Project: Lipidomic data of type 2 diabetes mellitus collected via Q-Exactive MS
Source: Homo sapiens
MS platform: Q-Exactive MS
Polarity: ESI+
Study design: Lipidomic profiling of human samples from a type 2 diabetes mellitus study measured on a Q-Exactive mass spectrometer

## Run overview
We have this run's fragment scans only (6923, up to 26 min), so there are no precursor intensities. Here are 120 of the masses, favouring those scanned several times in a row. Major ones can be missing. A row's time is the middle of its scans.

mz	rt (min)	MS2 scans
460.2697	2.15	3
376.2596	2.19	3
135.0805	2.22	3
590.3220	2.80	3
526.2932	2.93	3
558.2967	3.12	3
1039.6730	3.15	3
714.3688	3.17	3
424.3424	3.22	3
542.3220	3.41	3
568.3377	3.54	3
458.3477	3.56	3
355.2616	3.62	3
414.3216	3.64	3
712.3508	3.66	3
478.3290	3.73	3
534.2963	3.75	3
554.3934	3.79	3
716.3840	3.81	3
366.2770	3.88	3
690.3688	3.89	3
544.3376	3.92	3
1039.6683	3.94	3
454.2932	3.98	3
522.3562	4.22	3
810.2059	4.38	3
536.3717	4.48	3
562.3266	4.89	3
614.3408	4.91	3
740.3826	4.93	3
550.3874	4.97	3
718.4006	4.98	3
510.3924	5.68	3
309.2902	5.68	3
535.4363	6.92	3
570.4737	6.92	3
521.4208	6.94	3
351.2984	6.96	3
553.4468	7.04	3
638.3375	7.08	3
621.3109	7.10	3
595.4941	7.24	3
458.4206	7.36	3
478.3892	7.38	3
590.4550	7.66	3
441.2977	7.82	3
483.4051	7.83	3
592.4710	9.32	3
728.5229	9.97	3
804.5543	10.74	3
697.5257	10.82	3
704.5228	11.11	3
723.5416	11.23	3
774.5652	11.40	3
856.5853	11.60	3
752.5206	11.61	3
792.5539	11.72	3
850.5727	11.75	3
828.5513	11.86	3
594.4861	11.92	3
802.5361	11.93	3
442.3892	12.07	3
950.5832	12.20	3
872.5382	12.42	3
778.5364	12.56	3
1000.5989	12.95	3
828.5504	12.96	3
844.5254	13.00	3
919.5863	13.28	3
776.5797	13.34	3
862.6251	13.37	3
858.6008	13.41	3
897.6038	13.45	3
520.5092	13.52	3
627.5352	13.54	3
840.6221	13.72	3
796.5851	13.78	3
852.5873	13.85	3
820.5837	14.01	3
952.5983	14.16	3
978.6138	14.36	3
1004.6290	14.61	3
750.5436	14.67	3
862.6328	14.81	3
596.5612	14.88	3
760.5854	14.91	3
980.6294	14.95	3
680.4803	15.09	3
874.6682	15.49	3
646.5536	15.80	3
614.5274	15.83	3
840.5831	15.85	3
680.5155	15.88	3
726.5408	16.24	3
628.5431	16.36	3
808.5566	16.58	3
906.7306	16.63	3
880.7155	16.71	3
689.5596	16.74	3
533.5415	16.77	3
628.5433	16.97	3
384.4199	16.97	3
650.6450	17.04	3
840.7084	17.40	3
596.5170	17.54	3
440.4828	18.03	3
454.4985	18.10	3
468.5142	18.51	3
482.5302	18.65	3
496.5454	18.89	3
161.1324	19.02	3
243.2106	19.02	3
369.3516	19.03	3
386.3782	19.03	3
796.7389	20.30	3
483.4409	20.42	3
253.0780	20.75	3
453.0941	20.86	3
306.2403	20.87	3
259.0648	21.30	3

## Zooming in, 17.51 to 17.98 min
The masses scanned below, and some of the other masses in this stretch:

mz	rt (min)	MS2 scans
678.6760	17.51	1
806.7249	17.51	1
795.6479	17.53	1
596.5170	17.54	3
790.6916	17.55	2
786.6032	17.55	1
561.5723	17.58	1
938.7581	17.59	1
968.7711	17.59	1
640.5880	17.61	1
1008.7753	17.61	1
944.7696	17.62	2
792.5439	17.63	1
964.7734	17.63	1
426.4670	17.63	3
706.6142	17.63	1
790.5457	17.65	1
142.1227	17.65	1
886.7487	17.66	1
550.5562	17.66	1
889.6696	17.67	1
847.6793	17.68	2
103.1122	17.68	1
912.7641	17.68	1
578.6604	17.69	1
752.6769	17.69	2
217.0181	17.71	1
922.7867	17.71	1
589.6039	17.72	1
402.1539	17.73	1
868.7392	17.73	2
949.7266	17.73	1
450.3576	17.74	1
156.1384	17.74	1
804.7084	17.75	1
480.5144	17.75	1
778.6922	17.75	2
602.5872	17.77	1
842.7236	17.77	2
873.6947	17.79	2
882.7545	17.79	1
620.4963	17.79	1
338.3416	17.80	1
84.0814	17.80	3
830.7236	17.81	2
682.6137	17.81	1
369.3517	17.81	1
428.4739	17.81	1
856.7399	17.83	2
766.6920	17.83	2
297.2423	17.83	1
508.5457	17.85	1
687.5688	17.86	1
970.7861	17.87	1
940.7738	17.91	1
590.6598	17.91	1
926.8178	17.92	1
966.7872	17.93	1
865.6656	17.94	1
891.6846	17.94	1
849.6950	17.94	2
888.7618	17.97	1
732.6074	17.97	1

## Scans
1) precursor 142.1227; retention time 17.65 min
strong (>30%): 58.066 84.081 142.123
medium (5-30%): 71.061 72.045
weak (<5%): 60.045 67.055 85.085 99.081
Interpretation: Ion C8H16NO+, likely [M+H]+ of C8H15NO; structure open.
Peaks:
58.066 C3H8N+ (loss of C5H8O)
72.045 C3H6NO+ (loss of C5H10)
84.081 C5H10N+ (loss of C3H6O)
142.123 C8H16NO+ precursor

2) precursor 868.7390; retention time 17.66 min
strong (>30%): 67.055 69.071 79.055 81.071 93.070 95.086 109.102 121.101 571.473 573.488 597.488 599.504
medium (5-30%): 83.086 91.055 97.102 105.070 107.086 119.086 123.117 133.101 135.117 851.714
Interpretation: [M+NH4]+ of TG 52:6, C55H94O6 (rule-based lipid annotation). Sum composition; the individual chains are not resolved.
Peaks:
67.055 C5H7+
69.071 C5H9+
79.055 C6H7+
81.071 C6H9+
83.086 C6H11+
91.055 C7H7+
93.070 C7H9+
95.086 C7H11+
97.102 C7H13+
105.070 C8H9+
107.086 C8H11+
109.102 C8H13+
119.086 C9H11+
121.101 C9H13+
123.117 C9H15+
133.101 C10H13+
135.117 C10H15+
571.473 C37H63O4+
597.488 C39H65O4+
599.504 C39H67O4+
851.714 C55H95O6+ (loss of NH3)

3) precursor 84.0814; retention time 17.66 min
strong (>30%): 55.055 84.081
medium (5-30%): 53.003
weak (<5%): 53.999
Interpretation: Ion formula probably C5H10N+.
Peaks:
55.055 C4H7+ (loss of CH3N)
84.081 C5H10N+ precursor

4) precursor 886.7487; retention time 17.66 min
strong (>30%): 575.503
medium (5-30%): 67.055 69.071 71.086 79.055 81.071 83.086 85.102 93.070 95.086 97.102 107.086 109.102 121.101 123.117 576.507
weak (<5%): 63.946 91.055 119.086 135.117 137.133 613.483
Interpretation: Composition C55H100NO7+; not identified further. Class: Glycerolipids.
Peaks:
67.055 C5H7+
69.071 C5H9+
71.086 C5H11+
79.055 C6H7+
81.071 C6H9+
83.086 C6H11+
85.102 C6H13+
91.055 C7H7+
93.070 C7H9+
95.086 C7H11+
97.102 C7H13+
107.086 C8H11+
109.102 C8H13+
121.101 C9H13+
123.117 C9H15+
135.117 C10H15+

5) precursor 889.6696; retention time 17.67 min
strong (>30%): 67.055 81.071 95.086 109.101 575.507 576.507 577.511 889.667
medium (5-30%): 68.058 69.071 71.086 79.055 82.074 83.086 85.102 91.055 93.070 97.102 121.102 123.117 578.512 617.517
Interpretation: Comes out with scan 2, and the two masses fit one molecule, C55H94O6, as [M+NH4]+ there and [M+K]+ here. The ion is then C55H94KO6+.
Peaks:
67.055 C5H7+
69.071 C5H9+
71.086 C5H11+
79.055 C6H7+
81.071 C6H9+
83.086 C6H11+
85.102 C6H13+
91.055 C7H7+
93.070 C7H9+
95.086 C7H11+
97.102 C7H13+
109.101 C8H13+
121.102 C9H13+
123.117 C9H15+
575.507 C37H67O4+
576.507 C39H69K+•
617.517 C39H69O5+
889.667 C55H94KO6+ precursor

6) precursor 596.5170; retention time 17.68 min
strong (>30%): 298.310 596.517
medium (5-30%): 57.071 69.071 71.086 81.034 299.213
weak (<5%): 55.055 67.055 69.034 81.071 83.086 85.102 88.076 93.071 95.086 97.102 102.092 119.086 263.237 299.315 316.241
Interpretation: Fragments with one fitting formula: 102.092 C5H12NO+, 97.102 C7H13+, 95.086 C7H11+, 88.076 C4H10NO+, 85.102 C6H13+, 83.086 C6H11+, 81.071 C6H9+, 81.034 C5H5O+, 71.086 C5H11+, 69.071 C5H9+, 69.034 C4H5O+.

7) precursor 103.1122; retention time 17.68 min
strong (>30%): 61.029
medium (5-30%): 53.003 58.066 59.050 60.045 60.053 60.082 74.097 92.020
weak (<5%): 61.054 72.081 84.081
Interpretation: Fragments with one fitting formula: 74.097 C4H12N+, 60.082 C3H10N+, 59.050 C3H7O+, 58.066 C3H8N+.

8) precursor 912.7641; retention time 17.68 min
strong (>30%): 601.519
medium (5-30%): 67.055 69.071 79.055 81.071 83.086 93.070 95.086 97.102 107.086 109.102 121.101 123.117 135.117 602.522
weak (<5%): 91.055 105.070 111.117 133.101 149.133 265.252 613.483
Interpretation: Ion formula probably C57H102NO7+.
Peaks:
67.055 C5H7+
69.071 C5H9+
79.055 C6H7+
81.071 C6H9+
83.086 C6H11+
91.055 C7H7+
93.070 C7H9+
95.086 C7H11+
97.102 C7H13+
107.086 C8H11+
109.102 C8H13+
121.101 C9H13+
123.117 C9H15+
135.117 C10H15+

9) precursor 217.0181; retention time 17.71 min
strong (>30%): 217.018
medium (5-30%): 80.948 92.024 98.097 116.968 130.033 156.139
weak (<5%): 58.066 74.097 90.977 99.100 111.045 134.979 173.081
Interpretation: Reads as inorganic or metal-containing ion. A better scan would help confirm this.

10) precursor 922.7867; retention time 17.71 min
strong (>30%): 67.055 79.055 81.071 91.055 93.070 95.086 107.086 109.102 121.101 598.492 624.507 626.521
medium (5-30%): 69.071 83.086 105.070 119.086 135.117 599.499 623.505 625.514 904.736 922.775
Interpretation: Ion C59H104NO6+, likely [M+NH4]+ of C59H100O6; structure open.
Peaks:
67.055 C5H7+
69.071 C5H9+
79.055 C6H7+
81.071 C6H9+
83.086 C6H11+
91.055 C7H7+
93.070 C7H9+
95.086 C7H11+
105.070 C8H9+
107.086 C8H11+
109.102 C8H13+
119.086 C9H11+
121.101 C9H13+
135.117 C10H15+
623.505 C41H67O4+

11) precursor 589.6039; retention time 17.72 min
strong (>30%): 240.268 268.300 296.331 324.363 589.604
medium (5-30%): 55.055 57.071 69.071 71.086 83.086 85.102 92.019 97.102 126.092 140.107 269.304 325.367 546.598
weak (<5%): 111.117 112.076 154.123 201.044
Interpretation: Fragments with one fitting formula: 140.107 C8H14NO+, 126.092 C7H12NO+, 112.076 C6H10NO+, 111.117 C8H15+, 97.102 C7H13+, 85.102 C6H13+, 83.086 C6H11+, 71.086 C5H11+, 69.071 C5H9+.

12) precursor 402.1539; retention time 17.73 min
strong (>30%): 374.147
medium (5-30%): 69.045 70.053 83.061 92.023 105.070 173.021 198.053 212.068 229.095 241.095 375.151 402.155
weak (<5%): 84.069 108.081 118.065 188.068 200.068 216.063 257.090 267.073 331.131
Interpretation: Fragments with one fitting formula: 105.070 C8H9+, 83.061 C4H7N2+, 69.045 C3H5N2+.

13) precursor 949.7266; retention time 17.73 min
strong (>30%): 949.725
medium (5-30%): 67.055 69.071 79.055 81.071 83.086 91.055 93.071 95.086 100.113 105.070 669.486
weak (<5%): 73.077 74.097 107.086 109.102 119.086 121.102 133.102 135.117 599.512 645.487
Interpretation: Comes out with scan 10, and together they fit one molecule, C59H100O6, as [M+NH4]+ there and [M+2Na-H]+ here. Going by this scan only: Ion formula probably C61H98NaO6+. Class: Glycerolipids.
Peaks:
67.055 C5H7+
69.071 C5H9+
79.055 C6H7+
81.071 C6H9+
83.086 C6H11+
91.055 C7H7+
93.071 C7H9+
95.086 C7H11+
105.070 C8H9+
107.086 C8H11+
109.102 C8H13+
119.086 C9H11+
121.102 C9H13+
133.102 C10H13+
135.117 C10H15+
645.487 C41H66NaO4+
669.486 C43H66NaO4+
949.725 C61H98NaO6+ precursor

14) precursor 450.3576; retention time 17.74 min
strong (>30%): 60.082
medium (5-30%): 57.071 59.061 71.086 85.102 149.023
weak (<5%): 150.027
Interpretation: Fragments with one fitting formula: 85.102 C6H13+, 71.086 C5H11+, 57.071 C4H9+.

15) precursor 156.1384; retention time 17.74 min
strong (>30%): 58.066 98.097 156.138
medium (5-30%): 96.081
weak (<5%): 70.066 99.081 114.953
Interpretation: [M+H]+ of C9H17NO; best candidate, uncertain: Triacetonamine, CC1(C)CC(=O)CC(C)(C)N1.
Peaks:
58.066 C3H8N+ (loss of C6H10O)
96.081 C6H10N+ (loss of C3H8O)
98.097 C6H12N+ (loss of C3H6O)
156.138 C9H18NO+ precursor
Structure candidates for C9H17NO [M+H]+, most likely first:
Triacetonamine, CC1(C)CC(=O)CC(C)(C)N1, p=0.66
other, p=0.34

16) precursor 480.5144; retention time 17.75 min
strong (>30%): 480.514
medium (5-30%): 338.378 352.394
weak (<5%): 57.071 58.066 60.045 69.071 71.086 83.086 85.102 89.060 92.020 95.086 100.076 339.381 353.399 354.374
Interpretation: Composition C32H66NO+; not identified further.

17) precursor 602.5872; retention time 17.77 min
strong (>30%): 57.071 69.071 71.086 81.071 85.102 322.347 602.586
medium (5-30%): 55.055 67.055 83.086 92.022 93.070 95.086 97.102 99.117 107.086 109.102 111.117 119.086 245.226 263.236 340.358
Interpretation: Fragments with one fitting formula: 119.086 C9H11+, 111.117 C8H15+, 109.102 C8H13+, 107.086 C8H11+, 99.117 C7H15+, 97.102 C7H13+, 95.086 C7H11+, 93.070 C7H9+, 85.102 C6H13+, 83.086 C6H11+, 81.071 C6H9+, 71.086 C5H11+, 69.071 C5H9+, 67.055 C5H7+, 55.055 C4H7+.

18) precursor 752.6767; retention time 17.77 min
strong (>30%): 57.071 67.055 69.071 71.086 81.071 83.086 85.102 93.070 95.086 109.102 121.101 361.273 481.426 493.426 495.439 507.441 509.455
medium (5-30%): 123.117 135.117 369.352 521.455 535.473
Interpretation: Composition C46H90NO6+; not identified further.
Peaks:
57.071 C4H9+
67.055 C5H7+
69.071 C5H9+
71.086 C5H11+
81.071 C6H9+
83.086 C6H11+
85.102 C6H13+
93.070 C7H9+
95.086 C7H11+
109.102 C8H13+
121.101 C9H13+
123.117 C9H15+
135.117 C10H15+
369.352 C27H45+
481.426 C30H57O4+
493.426 C31H57O4+
535.473 C34H63O4+

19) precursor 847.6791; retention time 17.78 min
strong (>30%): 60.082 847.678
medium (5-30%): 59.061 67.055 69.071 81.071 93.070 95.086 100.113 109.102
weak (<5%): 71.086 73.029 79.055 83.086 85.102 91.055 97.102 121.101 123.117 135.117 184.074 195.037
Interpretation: Composition C53H92NaO6+; not identified further. Class: Glycerolipids. A better scan would help confirm this.
Peaks:
67.055 C5H7+
69.071 C5H9+
71.086 C5H11+
73.029 C3H5O2+
79.055 C6H7+
81.071 C6H9+
83.086 C6H11+
85.102 C6H13+
91.055 C7H7+
93.070 C7H9+
95.086 C7H11+
97.102 C7H13+
109.102 C8H13+
121.101 C9H13+
123.117 C9H15+
135.117 C10H15+
847.678 C53H92NaO6+ precursor

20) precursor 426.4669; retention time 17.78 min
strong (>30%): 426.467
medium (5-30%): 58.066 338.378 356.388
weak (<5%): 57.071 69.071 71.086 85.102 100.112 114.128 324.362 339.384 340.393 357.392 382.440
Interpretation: Composition C28H60NO+; not identified further.

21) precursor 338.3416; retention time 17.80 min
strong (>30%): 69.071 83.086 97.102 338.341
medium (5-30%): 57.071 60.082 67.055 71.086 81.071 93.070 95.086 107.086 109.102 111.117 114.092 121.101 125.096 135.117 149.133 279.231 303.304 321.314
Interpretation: Ion C22H44NO+, likely [M+H]+ of C22H43NO; structure open.
Peaks:
57.071 C4H9+
60.082 C3H10N+
67.055 C5H7+
69.071 C5H9+
71.086 C5H11+
81.071 C6H9+
83.086 C6H11+
93.070 C7H9+
95.086 C7H11+
97.102 C7H13+
107.086 C8H11+
109.102 C8H13+
111.117 C8H15+
114.092 C6H12NO+
121.101 C9H13+
125.096 C8H13O+
135.117 C10H15+
149.133 C11H17+
338.341 C22H44NO+ precursor

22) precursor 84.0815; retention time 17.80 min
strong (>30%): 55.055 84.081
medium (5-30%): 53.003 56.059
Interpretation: Ion formula probably C5H10N+.
Peaks:
55.055 C4H7+ (loss of CH3N)
84.081 C5H10N+ precursor

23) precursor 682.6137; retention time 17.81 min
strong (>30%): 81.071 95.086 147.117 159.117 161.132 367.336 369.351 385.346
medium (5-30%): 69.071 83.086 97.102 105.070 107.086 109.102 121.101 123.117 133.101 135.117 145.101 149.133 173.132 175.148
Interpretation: Composition C45H80NO3+; not identified further. Class: Steroids and steroid derivatives.
Peaks:
69.071 C5H9+
81.071 C6H9+
83.086 C6H11+
95.086 C7H11+
97.102 C7H13+
105.070 C8H9+
107.086 C8H11+
109.102 C8H13+
121.101 C9H13+
123.117 C9H15+
133.101 C10H13+
135.117 C10H15+
145.101 C11H13+
147.117 C11H15+
149.133 C11H17+
159.117 C12H15+
161.132 C12H17+
173.132 C13H17+
175.148 C13H19+

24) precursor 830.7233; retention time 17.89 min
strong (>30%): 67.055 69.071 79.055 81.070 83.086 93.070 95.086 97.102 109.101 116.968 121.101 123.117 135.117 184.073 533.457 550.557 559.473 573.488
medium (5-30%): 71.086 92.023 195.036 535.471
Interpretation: Level 4: C52H96NO6+.
Peaks:
67.055 C5H7+
69.071 C5H9+
71.086 C5H11+
79.055 C6H7+
81.070 C6H9+
83.086 C6H11+
93.070 C7H9+
95.086 C7H11+
97.102 C7H13+
109.101 C8H13+
121.101 C9H13+
123.117 C9H15+
135.117 C10H15+
533.457 C34H61O4+
550.557 C36H72NO2+
559.473 C36H63O4+
573.488 C37H65O4+

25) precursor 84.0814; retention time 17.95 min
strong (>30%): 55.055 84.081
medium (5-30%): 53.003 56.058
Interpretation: Ion formula probably C5H10N+.
Peaks:
55.055 C4H7+ (loss of CH3N)
84.081 C5H10N+ precursor

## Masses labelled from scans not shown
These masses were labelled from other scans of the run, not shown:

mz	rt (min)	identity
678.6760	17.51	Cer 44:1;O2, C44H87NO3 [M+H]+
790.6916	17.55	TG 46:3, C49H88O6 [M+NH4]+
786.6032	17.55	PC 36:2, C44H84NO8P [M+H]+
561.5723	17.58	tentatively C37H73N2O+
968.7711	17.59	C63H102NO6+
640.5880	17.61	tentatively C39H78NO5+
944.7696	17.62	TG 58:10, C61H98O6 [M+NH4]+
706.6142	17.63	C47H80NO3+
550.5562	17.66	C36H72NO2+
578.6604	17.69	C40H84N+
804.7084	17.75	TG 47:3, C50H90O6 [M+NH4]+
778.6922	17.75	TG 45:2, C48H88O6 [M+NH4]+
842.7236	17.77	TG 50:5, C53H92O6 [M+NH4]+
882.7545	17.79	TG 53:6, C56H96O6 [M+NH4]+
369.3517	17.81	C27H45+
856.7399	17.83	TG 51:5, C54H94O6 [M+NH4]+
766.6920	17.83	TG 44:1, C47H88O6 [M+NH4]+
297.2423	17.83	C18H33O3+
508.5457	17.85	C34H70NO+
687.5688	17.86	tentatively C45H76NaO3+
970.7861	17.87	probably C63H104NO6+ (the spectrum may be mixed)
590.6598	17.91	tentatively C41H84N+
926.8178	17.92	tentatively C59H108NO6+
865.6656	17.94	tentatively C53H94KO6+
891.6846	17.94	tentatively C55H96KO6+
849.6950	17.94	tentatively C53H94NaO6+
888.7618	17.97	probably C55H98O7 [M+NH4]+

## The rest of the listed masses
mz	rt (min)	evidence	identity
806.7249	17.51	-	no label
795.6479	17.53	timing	probably [M+Na]+ of the molecule that gives 790.6916 (TG 46:3)
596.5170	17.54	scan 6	no label
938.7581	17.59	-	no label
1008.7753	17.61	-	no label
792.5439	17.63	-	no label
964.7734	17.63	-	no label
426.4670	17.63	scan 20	probably C28H60NO+
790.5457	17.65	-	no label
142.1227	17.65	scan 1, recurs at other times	probably C8H15NO [M+H]+ (perhaps background, or a peak's tail)
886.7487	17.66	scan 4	C55H100NO7+
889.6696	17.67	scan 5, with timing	probably [M+K]+ of the molecule that gives 868.7392 (TG 52:6)
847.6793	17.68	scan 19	probably C53H92NaO6+
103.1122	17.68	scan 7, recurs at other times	no label (perhaps background, or a peak's tail)
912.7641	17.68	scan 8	tentatively C57H102NO7+
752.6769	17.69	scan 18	C46H90NO6+
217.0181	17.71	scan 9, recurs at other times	probably an inorganic or metal-containing ion (perhaps background, or a peak's tail)
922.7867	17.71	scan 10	probably C59H100O6 [M+NH4]+
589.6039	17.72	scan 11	no label
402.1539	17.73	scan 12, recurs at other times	no label (perhaps background, or a peak's tail)
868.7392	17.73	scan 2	TG 52:6, C55H94O6 [M+NH4]+
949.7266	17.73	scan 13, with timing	tentatively C61H98NaO6+, though it may just be [M+2Na-H]+ of the molecule that gives 922.7867 (C59H100O6)
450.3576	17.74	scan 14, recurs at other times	no label (perhaps background, or a peak's tail)
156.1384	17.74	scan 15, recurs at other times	tentatively Triacetonamine, C9H17NO [M+H]+, usually a lab contaminant (perhaps background, or a peak's tail)
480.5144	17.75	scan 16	probably C32H66NO+
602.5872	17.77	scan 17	no label
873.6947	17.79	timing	probably [M+Na]+ of the molecule that gives 868.7392 (TG 52:6)
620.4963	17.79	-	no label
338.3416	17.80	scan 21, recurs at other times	probably C22H43NO [M+H]+ (perhaps background, or a peak's tail)
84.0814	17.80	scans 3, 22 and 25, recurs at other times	tentatively C5H10N+ (perhaps background, or a peak's tail)
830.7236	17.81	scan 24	C52H96NO6+
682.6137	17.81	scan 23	C45H80NO3+
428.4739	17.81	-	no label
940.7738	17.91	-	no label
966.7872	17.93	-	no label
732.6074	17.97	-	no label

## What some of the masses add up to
- At 17.55 min, 2 masses probably come from one molecule, TG 46:3 (C49H88O6): 790.6916 [M+NH4]+ and 795.6479 [M+Na]+.
- At 17.73 min, 3 masses probably come from one molecule, TG 52:6 (C55H94O6): 868.7392 [M+NH4]+, 873.6947 [M+Na]+ and 889.6696 [M+K]+.